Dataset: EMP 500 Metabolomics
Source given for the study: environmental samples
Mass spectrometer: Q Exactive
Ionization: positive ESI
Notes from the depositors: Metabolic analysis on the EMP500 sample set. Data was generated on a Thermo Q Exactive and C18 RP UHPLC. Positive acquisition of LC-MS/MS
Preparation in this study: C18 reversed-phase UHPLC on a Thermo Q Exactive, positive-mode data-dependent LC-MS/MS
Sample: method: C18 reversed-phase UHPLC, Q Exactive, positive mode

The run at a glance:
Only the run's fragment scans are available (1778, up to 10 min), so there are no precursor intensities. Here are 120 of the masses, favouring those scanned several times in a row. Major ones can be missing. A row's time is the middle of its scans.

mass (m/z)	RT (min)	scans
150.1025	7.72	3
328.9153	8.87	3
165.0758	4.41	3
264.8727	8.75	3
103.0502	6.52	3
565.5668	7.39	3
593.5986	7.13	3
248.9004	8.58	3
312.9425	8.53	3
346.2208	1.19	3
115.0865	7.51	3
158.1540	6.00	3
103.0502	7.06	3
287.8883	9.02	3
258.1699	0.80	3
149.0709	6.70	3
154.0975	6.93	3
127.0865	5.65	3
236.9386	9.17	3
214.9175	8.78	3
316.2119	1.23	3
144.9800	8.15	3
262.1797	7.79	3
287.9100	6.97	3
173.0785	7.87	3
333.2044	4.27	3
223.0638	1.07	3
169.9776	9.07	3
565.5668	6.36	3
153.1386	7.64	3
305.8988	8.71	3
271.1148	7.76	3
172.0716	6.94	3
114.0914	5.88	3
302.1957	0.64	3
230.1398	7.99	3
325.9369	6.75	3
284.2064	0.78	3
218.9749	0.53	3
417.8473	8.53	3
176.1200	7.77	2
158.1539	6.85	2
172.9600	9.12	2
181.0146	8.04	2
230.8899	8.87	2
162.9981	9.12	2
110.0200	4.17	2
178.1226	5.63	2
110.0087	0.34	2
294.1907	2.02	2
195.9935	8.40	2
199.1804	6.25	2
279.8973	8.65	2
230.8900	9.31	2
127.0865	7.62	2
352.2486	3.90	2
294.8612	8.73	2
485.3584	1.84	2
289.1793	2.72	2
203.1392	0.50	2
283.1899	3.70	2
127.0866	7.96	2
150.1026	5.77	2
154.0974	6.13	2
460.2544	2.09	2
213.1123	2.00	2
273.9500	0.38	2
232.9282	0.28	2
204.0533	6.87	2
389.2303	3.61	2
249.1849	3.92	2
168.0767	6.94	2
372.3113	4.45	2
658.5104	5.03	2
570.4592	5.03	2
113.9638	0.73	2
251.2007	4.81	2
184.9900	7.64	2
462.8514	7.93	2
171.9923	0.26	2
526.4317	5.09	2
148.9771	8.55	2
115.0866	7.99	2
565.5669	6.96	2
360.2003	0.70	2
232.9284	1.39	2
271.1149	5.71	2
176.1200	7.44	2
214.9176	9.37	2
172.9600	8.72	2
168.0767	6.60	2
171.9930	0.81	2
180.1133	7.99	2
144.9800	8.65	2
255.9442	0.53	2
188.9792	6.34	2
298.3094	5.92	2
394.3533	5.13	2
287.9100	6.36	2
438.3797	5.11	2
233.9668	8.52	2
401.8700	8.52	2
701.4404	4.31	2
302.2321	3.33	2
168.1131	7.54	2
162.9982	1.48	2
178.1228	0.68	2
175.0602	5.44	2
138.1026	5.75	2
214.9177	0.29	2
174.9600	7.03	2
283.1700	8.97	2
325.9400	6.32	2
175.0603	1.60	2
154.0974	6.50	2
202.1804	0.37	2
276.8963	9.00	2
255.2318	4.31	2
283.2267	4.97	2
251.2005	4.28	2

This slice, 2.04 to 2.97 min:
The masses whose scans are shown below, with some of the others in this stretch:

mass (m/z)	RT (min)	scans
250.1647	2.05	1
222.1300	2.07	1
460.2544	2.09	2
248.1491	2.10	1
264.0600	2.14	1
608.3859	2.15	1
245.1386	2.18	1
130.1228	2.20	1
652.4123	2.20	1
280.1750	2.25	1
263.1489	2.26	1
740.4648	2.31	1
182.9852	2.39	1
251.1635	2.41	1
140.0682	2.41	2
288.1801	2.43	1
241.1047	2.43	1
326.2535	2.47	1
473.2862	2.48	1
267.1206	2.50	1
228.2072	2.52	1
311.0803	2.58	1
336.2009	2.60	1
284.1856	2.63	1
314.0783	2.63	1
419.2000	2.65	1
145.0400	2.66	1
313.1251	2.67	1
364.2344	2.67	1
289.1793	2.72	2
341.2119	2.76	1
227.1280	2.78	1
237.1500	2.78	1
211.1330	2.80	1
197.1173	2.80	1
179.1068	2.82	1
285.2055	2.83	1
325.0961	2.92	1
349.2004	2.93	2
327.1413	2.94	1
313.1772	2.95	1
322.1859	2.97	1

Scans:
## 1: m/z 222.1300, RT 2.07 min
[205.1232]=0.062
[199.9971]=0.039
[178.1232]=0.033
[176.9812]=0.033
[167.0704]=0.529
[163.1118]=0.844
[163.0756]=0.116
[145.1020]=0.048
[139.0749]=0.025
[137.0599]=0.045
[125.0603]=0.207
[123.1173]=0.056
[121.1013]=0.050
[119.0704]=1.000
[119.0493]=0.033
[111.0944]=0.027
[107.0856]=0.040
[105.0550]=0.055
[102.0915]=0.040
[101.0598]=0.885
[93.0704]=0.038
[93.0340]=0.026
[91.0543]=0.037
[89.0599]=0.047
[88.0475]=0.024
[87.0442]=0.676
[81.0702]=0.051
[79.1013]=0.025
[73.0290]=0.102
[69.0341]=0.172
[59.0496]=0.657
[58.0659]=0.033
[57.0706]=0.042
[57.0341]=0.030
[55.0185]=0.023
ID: Fragments with one fitting formula: 123.1173 C9H15+, 121.1013 C9H13+, 81.0702 C6H9+.

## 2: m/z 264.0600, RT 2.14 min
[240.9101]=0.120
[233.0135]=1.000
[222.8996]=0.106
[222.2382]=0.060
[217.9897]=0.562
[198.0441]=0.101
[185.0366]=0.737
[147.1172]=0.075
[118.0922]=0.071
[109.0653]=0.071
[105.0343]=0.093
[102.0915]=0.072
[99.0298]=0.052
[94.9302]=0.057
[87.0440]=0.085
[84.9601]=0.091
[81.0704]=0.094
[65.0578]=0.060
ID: Fragments with one fitting formula: 109.0653 C7H9O+, 87.0440 C4H7O2+.

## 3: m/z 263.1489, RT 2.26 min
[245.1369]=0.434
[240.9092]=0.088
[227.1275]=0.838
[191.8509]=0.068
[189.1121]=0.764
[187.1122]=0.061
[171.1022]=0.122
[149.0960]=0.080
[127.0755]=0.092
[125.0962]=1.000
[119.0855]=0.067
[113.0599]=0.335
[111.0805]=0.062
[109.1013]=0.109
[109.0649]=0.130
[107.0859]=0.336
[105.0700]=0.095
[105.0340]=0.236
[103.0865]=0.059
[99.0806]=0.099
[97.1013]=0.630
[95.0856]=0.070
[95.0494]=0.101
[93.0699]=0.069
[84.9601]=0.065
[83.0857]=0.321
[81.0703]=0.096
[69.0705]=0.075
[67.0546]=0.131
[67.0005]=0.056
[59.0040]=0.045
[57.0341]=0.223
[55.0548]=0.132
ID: Probably MG 9:1;O2, C12H22O6, as [M+H]+. Estimated probability 0.74.
Peaks:
- 55.0548 = C4H7+
- 57.0341 = C3H5O+
- 67.0546 = C5H7+
- 69.0705 = C5H9+
- 81.0703 = C6H9+
- 83.0857 = C6H11+
- 93.0699 = C7H9+
- 95.0494 = C6H7O+
- 95.0856 = C7H11+
- 97.1013 = C7H13+
- 99.0806 = C6H11O+
- 105.0340 = C7H5O+
- 105.0700 = C8H9+
- 107.0859 = C8H11+
- 109.0649 = C7H9O+
- 109.1013 = C8H13+
- 111.0805 = C7H11O+
- 113.0599 = C6H9O2+
- 119.0855 = C9H11+
- 125.0962 = C8H13O+
- 127.0755 = C7H11O2+
- 149.0960 = C10H13O+
- 171.1022 = C9H15O3+
- 189.1121 = C9H17O4+
- 227.1275 = C12H19O4+

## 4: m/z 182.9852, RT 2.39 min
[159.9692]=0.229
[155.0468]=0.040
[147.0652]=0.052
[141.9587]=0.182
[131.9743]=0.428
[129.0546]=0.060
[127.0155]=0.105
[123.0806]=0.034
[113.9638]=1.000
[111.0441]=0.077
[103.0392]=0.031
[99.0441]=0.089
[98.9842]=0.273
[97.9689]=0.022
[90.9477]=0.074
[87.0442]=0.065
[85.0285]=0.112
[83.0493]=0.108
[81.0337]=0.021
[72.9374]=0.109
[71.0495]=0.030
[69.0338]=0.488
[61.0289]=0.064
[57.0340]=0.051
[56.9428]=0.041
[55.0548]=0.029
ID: Reads as inorganic or metal-containing ion. Estimated probability 0.80.

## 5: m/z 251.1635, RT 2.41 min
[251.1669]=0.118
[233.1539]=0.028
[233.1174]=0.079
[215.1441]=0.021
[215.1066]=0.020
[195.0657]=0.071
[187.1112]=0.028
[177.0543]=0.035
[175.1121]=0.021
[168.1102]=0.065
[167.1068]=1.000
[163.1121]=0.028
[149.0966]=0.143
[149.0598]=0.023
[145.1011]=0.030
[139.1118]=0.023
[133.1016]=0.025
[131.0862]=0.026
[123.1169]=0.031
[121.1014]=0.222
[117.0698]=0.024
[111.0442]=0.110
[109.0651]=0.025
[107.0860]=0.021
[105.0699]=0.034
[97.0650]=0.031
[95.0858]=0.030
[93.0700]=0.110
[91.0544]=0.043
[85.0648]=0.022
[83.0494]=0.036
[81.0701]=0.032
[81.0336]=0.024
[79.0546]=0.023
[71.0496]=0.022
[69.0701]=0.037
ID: C15H23O3+; most likely C15H22O3 as [M+H]+. No structure assigned. Estimated probability 0.80.
Peaks:
- 91.0544 = C7H7+
- 93.0700 = C7H9+
- 111.0442 = C6H7O2+
- 121.1014 = C9H13+
- 149.0966 = C10H13O+
- 167.1068 = C10H15O2+
- 251.1669 = C15H23O3+ precursor

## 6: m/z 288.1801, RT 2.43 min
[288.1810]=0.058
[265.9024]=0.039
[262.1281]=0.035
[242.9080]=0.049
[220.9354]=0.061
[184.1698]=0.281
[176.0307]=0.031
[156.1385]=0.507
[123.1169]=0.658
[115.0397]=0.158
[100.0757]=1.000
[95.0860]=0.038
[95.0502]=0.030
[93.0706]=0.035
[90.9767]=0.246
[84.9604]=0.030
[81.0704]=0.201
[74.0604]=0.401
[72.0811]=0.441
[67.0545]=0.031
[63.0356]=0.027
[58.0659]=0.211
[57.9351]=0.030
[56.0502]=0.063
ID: [M+H]+ of C14H25NO5, probably COC(=O)CCC(=O)OC1CC(C)(C)N(O)C(C)(C)C1. Estimated probability 0.72.
Candidates for C14H25NO5 [M+H]+, with the chance of each:
- COC(=O)CCC(=O)OC1CC(C)(C)N(O)C(C)(C)C1: 72%
- not listed: 28%
Peaks:
- 56.0502 = C3H6N+
- 58.0659 = C3H8N+
- 72.0811 = C4H10N+
- 74.0604 = C3H8NO+
- 81.0704 = C6H9+
- 100.0757 = C5H10NO+
- 115.0397 = C5H7O3+ from *C(=O)CCC(=O)OC
- 123.1169 = C9H15+
- 156.1385 = C9H18NO+ from *C1CC(C)(C)N(O)C(C)(C)C1
- 184.1698 = C11H22NO+
- 288.1810 = C14H26NO5+ precursor

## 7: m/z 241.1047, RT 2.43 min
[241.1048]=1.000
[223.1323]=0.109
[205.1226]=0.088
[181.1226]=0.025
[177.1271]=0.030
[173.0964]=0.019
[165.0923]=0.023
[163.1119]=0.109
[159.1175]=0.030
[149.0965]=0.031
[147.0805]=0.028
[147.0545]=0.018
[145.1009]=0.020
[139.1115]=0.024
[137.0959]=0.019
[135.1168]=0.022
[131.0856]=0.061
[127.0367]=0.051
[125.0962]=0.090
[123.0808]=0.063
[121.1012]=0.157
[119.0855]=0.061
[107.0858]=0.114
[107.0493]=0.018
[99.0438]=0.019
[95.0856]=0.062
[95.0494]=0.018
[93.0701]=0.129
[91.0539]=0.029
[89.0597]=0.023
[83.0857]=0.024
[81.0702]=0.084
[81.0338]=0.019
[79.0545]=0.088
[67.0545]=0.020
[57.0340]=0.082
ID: Tentative composition C10H18NaO5+. Estimated probability 0.59.
Peaks:
- 57.0340 = C3H5O+
- 67.0545 = C5H7+
- 79.0545 = C6H7+
- 81.0338 = C5H5O+
- 81.0702 = C6H9+
- 83.0857 = C6H11+
- 89.0597 = C4H9O2+
- 91.0539 = C7H7+
- 93.0701 = C7H9+
- 95.0494 = C6H7O+
- 95.0856 = C7H11+
- 99.0438 = C5H7O2+
- 107.0493 = C7H7O+
- 107.0858 = C8H11+
- 119.0855 = C9H11+
- 121.1012 = C9H13+
- 123.0808 = C8H11O+
- 125.0962 = C8H13O+
- 127.0367 = C4H8NaO3+
- 131.0856 = C10H11+
- 137.0959 = C9H13O+
- 139.1115 = C9H15O+
- 147.0805 = C10H11O+
- 149.0965 = C10H13O+
- 241.1048 = C10H18NaO5+ precursor

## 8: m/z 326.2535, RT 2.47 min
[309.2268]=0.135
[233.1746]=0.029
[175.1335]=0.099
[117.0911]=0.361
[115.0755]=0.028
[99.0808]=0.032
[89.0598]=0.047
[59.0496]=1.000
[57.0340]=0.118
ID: [M+NH4]+ of C15H32O6, probably PPG (5), CC(O)COC(C)COC(C)COC(C)COC(C)CO. Estimated probability 0.71. Class: Organooxygen compounds.
Candidates for C15H32O6 [M+NH4]+, with the chance of each:
- PPG (5), CC(O)COC(C)COC(C)COC(C)COC(C)CO: 71%
- OCCCOCCCOCCCOCCCOCCCO: 9%
- CC(O)COCC(C)OC(C)COCC(C)OC(C)CO: 3%
- not listed: 17%
Peaks:
- 57.0340 = C3H5O+
- 59.0496 = C3H7O+
- 89.0598 = C4H9O2+ from *COC(C)CO
- 117.0911 = C6H13O2+
- 175.1335 = C9H19O3+
- 309.2268 = C15H33O6+

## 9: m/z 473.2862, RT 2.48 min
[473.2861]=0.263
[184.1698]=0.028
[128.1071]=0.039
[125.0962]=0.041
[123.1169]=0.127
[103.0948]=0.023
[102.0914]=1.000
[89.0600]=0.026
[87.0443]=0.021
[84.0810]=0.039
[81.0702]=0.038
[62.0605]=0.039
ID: Tentative composition C23H41N2O8+. Estimated probability 0.64.
Peaks:
- 102.0914 = C5H12NO+
- 123.1169 = C9H15+
- 125.0962 = C8H13O+
- 473.2861 = C23H41N2O8+ precursor

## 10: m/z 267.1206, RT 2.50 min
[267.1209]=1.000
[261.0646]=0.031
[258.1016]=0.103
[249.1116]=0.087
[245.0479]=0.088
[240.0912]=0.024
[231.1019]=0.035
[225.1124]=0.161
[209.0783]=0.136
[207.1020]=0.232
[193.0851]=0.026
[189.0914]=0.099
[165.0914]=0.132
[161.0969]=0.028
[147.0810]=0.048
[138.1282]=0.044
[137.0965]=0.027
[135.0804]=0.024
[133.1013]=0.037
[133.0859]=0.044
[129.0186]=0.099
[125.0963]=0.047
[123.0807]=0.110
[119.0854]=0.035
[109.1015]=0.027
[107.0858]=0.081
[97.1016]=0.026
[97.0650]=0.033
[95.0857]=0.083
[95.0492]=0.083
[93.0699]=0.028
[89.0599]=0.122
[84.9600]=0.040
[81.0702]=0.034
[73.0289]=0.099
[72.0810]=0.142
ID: Tentative composition C12H20NaO5+. Estimated probability 0.81.
Candidates for C12H20O5 [M+Na]+, with the chance of each:
- CCC(OC(C)=O)C1CC(OC(C)=O)C(C)O1: 5%
- CCC(OC(C)=O)C1CC2OC(C)(C)OC2O1: 5%
- not listed: 90%
Peaks:
- 73.0289 = C3H5O2+
- 81.0702 = C6H9+
- 89.0599 = C4H9O2+
- 93.0699 = C7H9+
- 95.0492 = C6H7O+
- 95.0857 = C7H11+
- 97.0650 = C6H9O+
- 97.1016 = C7H13+
- 107.0858 = C8H11+
- 109.1015 = C8H13+
- 119.0854 = C9H11+
- 123.0807 = C8H11O+
- 125.0963 = C8H13O+
- 129.0186 = C5H5O4+
- 133.0859 = C6H13O3+
- 133.1013 = C10H13+
- 135.0804 = C9H11O+
- 137.0965 = C9H13O+
- 147.0810 = C10H11O+
- 161.0969 = C11H13O+
- 165.0914 = C10H13O2+
- 189.0914 = C12H13O2+
- 207.1020 = C12H15O3+
- 209.0783 = C9H14NaO4+
- 225.1124 = C12H17O4+
- 267.1209 = C12H20NaO5+ precursor

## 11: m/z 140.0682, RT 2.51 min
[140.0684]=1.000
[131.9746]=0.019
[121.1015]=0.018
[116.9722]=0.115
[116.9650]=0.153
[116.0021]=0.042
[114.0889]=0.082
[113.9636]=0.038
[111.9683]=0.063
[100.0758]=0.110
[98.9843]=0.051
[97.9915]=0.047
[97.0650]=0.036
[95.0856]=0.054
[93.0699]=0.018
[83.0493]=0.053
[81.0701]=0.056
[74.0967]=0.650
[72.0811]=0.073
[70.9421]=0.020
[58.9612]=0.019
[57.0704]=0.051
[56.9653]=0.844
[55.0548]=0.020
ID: Tentative composition C5H11NNaO2+. The call may need more than this one scan. Much of the strong signal is not assigned to this ion.

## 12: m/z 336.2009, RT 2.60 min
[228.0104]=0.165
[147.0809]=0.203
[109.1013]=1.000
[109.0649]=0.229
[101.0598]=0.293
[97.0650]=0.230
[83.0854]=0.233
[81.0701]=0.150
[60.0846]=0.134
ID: Tentative composition C15H30NO7+. This scan alone may not settle the call. Estimated probability 0.68.
Peaks:
- 81.0701 = C6H9+
- 83.0854 = C6H11+
- 97.0650 = C6H9O+
- 101.0598 = C5H9O2+
- 109.0649 = C7H9O+
- 109.1013 = C8H13+
- 147.0809 = C10H11O+

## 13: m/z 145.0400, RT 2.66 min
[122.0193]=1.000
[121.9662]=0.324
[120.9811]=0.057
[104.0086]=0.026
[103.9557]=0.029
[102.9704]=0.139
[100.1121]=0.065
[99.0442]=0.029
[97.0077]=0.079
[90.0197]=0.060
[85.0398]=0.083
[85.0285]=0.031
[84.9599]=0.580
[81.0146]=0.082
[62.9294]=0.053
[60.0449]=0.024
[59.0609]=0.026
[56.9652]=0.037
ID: No annotation.

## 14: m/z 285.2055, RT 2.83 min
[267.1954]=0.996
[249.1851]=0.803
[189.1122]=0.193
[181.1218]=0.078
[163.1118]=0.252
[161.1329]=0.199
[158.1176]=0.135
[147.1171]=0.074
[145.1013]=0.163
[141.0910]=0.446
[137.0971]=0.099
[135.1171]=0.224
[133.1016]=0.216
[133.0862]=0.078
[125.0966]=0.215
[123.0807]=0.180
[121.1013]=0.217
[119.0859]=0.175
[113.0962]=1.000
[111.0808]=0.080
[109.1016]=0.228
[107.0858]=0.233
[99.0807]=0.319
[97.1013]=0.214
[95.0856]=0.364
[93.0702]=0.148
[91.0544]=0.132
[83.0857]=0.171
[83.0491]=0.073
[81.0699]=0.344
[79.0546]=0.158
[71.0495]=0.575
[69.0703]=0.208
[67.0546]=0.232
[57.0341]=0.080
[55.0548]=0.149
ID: C16H29O4+; most likely C16H28O4 as [M+H]+. No structure assigned. Estimated probability 0.72.
Peaks:
- 55.0548 = C4H7+
- 57.0341 = C3H5O+
- 67.0546 = C5H7+
- 69.0703 = C5H9+
- 71.0495 = C4H7O+
- 79.0546 = C6H7+
- 81.0699 = C6H9+
- 83.0491 = C5H7O+
- 83.0857 = C6H11+
- 91.0544 = C7H7+
- 93.0702 = C7H9+
- 95.0856 = C7H11+
- 97.1013 = C7H13+
- 99.0807 = C6H11O+
- 107.0858 = C8H11+
- 109.1016 = C8H13+
- 111.0808 = C7H11O+
- 113.0962 = C7H13O+
- 119.0859 = C9H11+
- 121.1013 = C9H13+
- 123.0807 = C8H11O+
- 125.0966 = C8H13O+
- 133.1016 = C10H13+
- 135.1171 = C10H15+
- 137.0971 = C9H13O+
- 141.0910 = C8H13O2+
- 145.1013 = C11H13+
- 147.1171 = C11H15+
- 181.1218 = C11H17O2+
- 189.1122 = C9H17O4+
- 249.1851 = C16H25O2+
- 267.1954 = C16H27O3+

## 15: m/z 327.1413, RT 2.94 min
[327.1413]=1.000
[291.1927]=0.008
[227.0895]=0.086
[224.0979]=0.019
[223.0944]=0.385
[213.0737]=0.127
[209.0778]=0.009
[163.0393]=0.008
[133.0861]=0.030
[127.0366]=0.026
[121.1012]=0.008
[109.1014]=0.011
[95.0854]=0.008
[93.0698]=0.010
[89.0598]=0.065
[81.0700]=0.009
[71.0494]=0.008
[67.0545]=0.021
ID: C14H24NaO7+; most likely C14H24O7 as [M+Na]+. No structure assigned. Estimated probability 0.95.
Candidates for C14H24O7 [M+Na]+, with the chance of each:
- CCOC(=O)CC(C)OC(=O)CC(C)OC(=O)CC(C)O: 23%
- 6-[4-(4-hydroxybutanoyloxy)butanoyloxy]hexanoic acid, O=C(O)CCCCCOC(=O)CCCOC(=O)CCCO: 3%
- not listed: 74%
Peaks:
- 67.0545 = C5H7+
- 89.0598 = C4H9O2+
- 127.0366 = C4H8NaO3+
- 133.0861 = C6H13O3+
- 213.0737 = C8H14NaO5+
- 223.0944 = C10H16NaO4+
- 227.0895 = C9H16NaO5+
- 327.1413 = C14H24NaO7+ precursor

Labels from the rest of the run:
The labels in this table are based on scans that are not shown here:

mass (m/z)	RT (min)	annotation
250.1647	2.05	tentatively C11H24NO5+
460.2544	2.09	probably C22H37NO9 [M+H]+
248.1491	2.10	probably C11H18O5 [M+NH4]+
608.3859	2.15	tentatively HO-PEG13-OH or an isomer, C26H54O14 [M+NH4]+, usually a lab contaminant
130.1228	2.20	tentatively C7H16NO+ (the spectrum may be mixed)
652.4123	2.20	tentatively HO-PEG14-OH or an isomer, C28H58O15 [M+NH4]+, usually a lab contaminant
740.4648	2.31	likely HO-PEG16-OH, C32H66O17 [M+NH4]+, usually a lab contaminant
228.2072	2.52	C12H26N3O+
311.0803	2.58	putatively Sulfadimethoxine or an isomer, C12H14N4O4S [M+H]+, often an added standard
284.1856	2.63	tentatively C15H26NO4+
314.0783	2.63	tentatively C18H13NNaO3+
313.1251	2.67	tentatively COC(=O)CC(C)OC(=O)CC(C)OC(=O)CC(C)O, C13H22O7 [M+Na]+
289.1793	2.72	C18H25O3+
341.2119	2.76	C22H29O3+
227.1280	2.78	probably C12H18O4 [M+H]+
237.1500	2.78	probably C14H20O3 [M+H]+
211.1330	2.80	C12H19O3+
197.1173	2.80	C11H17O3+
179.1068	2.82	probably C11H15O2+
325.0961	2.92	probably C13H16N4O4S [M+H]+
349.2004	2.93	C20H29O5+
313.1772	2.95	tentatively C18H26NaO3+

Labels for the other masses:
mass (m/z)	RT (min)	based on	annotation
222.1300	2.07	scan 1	unlabelled
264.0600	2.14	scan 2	unlabelled
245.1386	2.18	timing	probably [M+H-H2O]+ of the molecule that gives 263.1489 (likely MG 9:1;O2)
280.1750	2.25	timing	probably [M+NH4]+ of the molecule that gives 263.1489 (likely MG 9:1;O2)
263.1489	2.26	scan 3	likely MG 9:1;O2, C12H22O6 [M+H]+
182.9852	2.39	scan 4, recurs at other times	probably an inorganic or metal-containing ion (perhaps background, or a peak's tail)
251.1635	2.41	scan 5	probably C15H22O3 [M+H]+
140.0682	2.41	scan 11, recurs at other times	tentatively C5H11NNaO2+ (the spectrum may be mixed) (perhaps background, or a peak's tail)
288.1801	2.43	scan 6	likely COC(=O)CCC(=O)OC1CC(C)(C)N(O)C(C)(C)C1, C14H25NO5 [M+H]+, usually a lab contaminant
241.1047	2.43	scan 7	tentatively C10H18NaO5+
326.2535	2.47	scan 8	likely PPG (5), C15H32O6 [M+NH4]+, usually a lab contaminant
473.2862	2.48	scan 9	tentatively C23H41N2O8+
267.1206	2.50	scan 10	tentatively C12H20NaO5+
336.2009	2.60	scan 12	tentatively C15H30NO7+
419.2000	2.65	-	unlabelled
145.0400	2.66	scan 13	unlabelled
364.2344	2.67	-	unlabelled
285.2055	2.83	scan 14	probably C16H28O4 [M+H]+
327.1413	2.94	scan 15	probably C14H24O7 [M+Na]+
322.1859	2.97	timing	probably [M+NH4]+ of the molecule that gives 327.1413 (C14H24O7)

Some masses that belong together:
- At 2.26 min, 3 masses probably come from one molecule, likely MG 9:1;O2 (C12H22O6): 263.1489 [M+H]+, 280.1750 [M+NH4]+ and 245.1386 [M+H-H2O]+.
- At 2.94 min, 2 masses probably come from one molecule, C14H24O7: 327.1413 [M+Na]+ and 322.1859 [M+NH4]+.